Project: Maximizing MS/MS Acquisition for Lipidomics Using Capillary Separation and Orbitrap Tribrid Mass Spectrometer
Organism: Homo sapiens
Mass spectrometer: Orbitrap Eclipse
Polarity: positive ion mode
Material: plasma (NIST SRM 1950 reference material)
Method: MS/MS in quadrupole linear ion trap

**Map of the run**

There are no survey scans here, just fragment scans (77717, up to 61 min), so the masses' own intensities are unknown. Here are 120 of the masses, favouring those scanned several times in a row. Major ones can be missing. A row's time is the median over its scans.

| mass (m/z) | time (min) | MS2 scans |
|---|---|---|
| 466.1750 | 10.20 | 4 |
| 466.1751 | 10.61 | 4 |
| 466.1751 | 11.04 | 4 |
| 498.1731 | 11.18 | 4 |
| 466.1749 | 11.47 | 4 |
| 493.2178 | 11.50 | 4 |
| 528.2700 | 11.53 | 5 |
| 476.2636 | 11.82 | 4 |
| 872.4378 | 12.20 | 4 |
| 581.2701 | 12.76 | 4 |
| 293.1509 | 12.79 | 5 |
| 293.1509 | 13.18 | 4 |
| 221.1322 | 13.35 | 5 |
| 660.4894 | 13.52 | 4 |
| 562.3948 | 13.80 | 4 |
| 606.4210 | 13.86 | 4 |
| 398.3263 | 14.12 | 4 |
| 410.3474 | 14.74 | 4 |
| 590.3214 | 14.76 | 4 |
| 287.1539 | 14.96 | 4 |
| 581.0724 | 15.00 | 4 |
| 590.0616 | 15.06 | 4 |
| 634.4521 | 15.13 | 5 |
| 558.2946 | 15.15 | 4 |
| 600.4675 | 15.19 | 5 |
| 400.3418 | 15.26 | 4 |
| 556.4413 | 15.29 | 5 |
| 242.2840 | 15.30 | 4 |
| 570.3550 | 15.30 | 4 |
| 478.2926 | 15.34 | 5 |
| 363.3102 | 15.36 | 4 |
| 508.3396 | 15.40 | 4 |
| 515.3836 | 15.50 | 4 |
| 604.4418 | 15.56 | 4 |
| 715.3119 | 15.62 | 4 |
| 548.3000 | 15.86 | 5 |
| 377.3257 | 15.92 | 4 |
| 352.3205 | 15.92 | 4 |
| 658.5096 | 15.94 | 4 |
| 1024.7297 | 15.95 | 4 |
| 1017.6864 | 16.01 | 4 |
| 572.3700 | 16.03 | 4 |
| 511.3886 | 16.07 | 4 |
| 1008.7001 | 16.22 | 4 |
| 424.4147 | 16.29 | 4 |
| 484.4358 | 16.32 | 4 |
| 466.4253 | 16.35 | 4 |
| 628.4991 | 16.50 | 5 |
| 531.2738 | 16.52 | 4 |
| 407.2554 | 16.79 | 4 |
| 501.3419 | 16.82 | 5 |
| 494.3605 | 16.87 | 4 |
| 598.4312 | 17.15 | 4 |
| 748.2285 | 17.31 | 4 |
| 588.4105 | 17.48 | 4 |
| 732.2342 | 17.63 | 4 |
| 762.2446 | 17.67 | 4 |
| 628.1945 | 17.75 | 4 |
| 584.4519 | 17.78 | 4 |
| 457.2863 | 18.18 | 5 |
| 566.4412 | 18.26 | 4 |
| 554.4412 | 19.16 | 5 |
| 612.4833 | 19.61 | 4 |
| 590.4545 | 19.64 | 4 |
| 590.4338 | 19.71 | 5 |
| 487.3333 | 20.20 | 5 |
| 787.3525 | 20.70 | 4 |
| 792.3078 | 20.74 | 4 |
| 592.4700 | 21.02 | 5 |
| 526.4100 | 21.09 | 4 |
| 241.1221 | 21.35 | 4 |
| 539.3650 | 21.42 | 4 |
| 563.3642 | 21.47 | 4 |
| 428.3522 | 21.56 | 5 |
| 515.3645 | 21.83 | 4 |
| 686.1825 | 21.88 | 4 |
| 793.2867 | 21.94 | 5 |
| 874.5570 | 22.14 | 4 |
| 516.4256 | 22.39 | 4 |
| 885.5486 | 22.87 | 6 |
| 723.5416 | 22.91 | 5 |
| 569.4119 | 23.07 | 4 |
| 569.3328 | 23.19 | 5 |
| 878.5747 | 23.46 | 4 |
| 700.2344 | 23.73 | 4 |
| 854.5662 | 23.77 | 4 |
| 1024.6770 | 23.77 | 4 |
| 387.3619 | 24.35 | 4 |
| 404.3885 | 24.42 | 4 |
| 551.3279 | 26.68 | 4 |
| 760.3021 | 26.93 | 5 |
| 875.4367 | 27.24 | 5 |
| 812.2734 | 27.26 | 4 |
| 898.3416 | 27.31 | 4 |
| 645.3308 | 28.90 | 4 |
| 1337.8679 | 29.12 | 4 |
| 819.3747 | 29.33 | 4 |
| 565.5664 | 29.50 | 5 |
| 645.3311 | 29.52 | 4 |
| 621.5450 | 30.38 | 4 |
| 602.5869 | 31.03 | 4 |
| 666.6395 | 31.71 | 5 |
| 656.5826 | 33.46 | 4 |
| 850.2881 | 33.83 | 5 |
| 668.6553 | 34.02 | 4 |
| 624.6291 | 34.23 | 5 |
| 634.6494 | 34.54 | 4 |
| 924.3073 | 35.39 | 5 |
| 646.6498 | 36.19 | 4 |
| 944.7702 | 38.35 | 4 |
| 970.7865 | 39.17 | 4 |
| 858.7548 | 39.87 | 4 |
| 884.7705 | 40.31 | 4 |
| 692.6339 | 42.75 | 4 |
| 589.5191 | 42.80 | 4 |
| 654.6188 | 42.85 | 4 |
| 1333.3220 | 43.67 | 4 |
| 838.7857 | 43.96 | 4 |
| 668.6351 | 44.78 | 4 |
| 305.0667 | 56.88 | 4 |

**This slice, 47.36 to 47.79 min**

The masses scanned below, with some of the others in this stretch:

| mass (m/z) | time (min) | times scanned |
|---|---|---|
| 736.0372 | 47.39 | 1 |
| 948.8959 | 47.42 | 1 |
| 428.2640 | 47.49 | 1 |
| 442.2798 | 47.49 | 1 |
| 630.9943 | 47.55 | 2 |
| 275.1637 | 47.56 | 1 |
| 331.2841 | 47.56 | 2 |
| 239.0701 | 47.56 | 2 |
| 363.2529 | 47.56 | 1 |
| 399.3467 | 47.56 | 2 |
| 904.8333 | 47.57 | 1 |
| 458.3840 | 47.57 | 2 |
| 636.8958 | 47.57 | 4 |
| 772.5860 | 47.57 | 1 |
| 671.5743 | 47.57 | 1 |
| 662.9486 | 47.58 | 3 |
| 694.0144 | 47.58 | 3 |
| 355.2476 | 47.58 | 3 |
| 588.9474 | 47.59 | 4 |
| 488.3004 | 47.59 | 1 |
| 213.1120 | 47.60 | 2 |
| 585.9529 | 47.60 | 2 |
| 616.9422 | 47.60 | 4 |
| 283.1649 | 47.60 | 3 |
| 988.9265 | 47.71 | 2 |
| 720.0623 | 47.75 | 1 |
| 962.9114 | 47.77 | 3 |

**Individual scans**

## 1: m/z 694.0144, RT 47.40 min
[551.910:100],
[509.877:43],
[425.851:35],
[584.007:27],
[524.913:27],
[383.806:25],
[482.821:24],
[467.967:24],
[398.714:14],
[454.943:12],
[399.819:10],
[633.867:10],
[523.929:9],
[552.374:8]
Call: Likely inorganic or metal-containing ion. Estimated probability 0.65.

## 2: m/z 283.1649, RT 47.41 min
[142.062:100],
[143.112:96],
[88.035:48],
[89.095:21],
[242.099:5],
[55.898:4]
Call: Best ion formula, uncertain: C14H23N2O4+. This scan alone may not settle the call. Much of the strong signal is not assigned to this ion.

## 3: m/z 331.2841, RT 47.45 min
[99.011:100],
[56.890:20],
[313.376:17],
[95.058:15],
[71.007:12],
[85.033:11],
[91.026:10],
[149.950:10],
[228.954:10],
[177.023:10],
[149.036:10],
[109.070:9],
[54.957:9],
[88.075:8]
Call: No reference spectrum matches. No formula scored well.

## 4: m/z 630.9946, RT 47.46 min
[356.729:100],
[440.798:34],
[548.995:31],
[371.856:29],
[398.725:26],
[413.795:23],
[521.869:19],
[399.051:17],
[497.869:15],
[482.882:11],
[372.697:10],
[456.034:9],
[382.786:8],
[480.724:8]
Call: Likely inorganic or metal-containing ion. Estimated probability 0.65.

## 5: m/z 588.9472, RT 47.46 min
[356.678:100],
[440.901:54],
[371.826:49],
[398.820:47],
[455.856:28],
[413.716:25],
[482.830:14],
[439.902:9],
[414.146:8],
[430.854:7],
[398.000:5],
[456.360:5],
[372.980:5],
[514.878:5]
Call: Likely inorganic or metal-containing ion. Estimated probability 0.65.

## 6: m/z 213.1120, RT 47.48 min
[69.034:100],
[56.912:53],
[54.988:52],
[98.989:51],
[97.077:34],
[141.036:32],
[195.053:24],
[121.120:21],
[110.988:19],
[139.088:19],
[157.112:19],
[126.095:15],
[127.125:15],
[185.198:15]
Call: Best ion formula, uncertain: C11H17O4+. Much of the strong signal is not assigned to this ion.

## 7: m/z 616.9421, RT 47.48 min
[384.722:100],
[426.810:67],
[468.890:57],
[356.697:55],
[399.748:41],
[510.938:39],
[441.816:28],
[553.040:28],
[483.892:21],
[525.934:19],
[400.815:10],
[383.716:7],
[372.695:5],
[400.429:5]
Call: Likely inorganic or metal-containing ion. Estimated probability 0.65.

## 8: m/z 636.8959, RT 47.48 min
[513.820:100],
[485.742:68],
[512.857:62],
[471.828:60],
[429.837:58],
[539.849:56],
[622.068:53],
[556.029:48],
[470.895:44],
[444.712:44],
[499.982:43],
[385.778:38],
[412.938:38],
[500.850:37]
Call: Likely inorganic or metal-containing ion. Estimated probability 0.65.

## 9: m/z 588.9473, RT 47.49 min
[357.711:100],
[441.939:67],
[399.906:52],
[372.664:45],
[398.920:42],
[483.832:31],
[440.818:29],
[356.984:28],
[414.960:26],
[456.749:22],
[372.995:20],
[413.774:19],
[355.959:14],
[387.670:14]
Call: Likely inorganic or metal-containing ion. Estimated probability 0.65.

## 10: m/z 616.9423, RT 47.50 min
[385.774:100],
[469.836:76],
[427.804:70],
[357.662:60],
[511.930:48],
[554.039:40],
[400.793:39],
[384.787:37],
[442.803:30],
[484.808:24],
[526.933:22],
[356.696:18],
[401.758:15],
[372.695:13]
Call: Likely inorganic or metal-containing ion. Estimated probability 0.65.

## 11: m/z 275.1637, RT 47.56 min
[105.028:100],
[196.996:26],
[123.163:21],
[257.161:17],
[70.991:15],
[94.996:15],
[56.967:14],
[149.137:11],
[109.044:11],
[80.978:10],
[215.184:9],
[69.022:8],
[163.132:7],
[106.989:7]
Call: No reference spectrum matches. No formula scored well.

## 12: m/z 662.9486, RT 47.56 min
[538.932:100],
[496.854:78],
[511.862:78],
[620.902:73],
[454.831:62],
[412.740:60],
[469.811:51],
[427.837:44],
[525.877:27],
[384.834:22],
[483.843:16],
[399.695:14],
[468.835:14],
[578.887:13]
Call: Likely inorganic or metal-containing ion. Estimated probability 0.65.

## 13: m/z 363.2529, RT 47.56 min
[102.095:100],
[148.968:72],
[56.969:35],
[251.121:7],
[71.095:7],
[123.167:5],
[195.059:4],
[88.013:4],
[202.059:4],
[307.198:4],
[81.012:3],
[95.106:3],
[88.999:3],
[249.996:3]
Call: Best ion formula, uncertain: C22H35O4+. This scan alone may not settle the call. Much of the strong signal is not assigned to this ion.

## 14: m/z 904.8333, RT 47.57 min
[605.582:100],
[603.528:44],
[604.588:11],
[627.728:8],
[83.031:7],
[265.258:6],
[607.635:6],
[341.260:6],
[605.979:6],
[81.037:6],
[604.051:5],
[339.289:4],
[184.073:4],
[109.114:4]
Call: Composition C57H110NO6+; not identified further.

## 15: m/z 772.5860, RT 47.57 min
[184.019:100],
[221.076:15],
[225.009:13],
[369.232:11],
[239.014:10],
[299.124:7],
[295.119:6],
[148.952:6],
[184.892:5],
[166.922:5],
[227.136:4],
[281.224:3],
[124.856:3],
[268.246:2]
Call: Best ion formula, uncertain: C43H83NO8P+. Much of the strong signal is not assigned to this ion.

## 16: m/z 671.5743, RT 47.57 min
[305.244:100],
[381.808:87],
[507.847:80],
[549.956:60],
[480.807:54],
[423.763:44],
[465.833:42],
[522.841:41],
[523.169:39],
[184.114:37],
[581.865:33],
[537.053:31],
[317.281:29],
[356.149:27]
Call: Composition C45H76NaO2+; not identified further. Another ion of the same compound would help confirm this. Much of the strong signal is not assigned to this ion.

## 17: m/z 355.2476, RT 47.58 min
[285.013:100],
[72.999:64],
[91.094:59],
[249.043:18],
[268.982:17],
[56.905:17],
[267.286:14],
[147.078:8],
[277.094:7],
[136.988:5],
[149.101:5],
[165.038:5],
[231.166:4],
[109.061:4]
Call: Likely siloxane background ion. This scan alone may not settle the call. Estimated probability 0.93.

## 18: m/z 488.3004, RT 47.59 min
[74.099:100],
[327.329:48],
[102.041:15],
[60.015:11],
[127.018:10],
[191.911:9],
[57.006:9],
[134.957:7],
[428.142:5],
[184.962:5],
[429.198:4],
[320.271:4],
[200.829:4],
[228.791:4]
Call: Best ion formula, uncertain: C28H42NO6+. Much of the strong signal is not assigned to this ion.

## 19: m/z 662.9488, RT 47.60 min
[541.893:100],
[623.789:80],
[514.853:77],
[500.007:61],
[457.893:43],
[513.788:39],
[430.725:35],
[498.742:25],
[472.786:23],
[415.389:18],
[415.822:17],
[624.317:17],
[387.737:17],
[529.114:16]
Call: Likely inorganic or metal-containing ion. Estimated probability 0.65.

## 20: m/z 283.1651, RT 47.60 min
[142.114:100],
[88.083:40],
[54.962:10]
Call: Best ion formula, uncertain: C14H23N2O4+. This scan alone may not settle the call. Much of the strong signal is not assigned to this ion.

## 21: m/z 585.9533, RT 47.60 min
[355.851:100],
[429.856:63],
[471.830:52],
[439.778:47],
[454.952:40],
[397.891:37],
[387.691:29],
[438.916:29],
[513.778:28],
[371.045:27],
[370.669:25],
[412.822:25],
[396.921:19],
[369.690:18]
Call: Likely inorganic or metal-containing ion. Estimated probability 0.65.

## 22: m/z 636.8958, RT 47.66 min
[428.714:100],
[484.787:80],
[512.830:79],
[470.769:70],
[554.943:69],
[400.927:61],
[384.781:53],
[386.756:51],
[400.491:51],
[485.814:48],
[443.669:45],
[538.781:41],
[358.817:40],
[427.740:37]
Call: Likely inorganic or metal-containing ion. Estimated probability 0.65.

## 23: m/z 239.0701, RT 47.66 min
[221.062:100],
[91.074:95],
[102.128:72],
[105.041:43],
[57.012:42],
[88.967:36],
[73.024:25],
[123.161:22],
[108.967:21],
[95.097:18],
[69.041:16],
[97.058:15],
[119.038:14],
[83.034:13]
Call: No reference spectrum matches. No formula scored well.

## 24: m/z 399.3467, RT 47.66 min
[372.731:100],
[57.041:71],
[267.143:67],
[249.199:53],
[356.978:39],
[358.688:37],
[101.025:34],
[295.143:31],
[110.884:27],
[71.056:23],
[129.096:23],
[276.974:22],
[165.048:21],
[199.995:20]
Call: Best ion formula, uncertain: C24H47O4+. Much of the strong signal is not assigned to this ion.

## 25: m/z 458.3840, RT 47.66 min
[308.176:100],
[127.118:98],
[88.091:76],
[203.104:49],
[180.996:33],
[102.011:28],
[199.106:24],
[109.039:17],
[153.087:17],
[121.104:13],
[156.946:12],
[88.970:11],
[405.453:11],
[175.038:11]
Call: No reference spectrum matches. No formula scored well.

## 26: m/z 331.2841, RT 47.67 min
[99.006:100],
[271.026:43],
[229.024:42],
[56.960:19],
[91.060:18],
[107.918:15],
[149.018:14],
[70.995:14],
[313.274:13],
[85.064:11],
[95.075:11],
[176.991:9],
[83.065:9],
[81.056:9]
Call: Best ion formula, uncertain: C19H39O4+. Much of the strong signal is not assigned to this ion.

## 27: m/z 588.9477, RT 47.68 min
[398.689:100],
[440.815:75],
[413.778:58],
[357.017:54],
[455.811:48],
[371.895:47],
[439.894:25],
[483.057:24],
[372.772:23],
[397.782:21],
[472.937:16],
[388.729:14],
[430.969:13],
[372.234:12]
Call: Likely inorganic or metal-containing ion. Estimated probability 0.65.

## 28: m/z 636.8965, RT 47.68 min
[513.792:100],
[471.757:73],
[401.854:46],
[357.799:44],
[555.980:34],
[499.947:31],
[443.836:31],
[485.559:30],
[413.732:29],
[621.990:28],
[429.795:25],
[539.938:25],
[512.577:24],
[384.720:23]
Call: Likely inorganic or metal-containing ion. Estimated probability 0.65.

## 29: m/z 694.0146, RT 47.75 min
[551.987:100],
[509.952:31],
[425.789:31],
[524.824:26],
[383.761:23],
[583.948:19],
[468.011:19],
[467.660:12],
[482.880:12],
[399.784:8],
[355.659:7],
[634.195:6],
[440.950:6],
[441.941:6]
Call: Likely inorganic or metal-containing ion. Estimated probability 0.65.

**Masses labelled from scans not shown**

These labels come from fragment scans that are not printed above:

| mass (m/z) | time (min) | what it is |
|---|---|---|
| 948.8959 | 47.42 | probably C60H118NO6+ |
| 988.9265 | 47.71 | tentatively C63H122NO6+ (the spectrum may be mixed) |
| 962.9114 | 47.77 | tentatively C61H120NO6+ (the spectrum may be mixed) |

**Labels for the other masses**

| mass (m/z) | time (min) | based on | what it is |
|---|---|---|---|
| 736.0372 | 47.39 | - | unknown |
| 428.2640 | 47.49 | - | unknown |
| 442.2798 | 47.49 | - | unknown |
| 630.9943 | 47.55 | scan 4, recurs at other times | probably an inorganic or metal-containing ion (perhaps background, or a peak's tail) |
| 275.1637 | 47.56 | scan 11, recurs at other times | unknown (perhaps background, or a peak's tail) |
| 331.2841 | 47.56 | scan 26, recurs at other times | tentatively C19H39O4+ (the spectrum may be mixed) (perhaps background, or a peak's tail) |
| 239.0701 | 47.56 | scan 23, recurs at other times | unknown (perhaps background, or a peak's tail) |
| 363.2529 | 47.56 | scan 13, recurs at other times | tentatively C22H35O4+ (the spectrum may be mixed) (perhaps background, or a peak's tail) |
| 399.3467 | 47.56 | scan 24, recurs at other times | tentatively C24H47O4+ (the spectrum may be mixed) (perhaps background, or a peak's tail) |
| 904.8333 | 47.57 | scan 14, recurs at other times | probably C57H110NO6+ (perhaps background, or a peak's tail) |
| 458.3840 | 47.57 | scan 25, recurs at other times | unknown (perhaps background, or a peak's tail) |
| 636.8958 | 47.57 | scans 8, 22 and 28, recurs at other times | probably an inorganic or metal-containing ion (perhaps background, or a peak's tail) |
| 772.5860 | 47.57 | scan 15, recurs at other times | tentatively C43H83NO8P+ (the spectrum may be mixed) (perhaps background, or a peak's tail) |
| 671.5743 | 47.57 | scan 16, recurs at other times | probably C45H76NaO2+ (the spectrum may be mixed) (perhaps background, or a peak's tail) |
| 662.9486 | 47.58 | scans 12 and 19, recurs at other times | probably an inorganic or metal-containing ion (perhaps background, or a peak's tail) |
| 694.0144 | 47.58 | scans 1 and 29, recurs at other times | probably an inorganic or metal-containing ion (perhaps background, or a peak's tail) |
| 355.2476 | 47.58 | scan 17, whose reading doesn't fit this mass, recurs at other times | unknown (perhaps background, or a peak's tail) |
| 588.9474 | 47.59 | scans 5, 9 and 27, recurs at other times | probably an inorganic or metal-containing ion (perhaps background, or a peak's tail) |
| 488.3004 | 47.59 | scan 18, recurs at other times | tentatively C28H42NO6+ (the spectrum may be mixed) (perhaps background, or a peak's tail) |
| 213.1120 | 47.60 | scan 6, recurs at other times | tentatively C11H17O4+ (the spectrum may be mixed) (perhaps background, or a peak's tail) |
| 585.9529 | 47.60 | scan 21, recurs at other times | probably an inorganic or metal-containing ion (perhaps background, or a peak's tail) |
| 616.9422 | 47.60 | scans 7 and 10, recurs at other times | probably an inorganic or metal-containing ion (perhaps background, or a peak's tail) |
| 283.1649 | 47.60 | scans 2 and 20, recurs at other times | tentatively C14H23N2O4+ (the spectrum may be mixed) (perhaps background, or a peak's tail) |
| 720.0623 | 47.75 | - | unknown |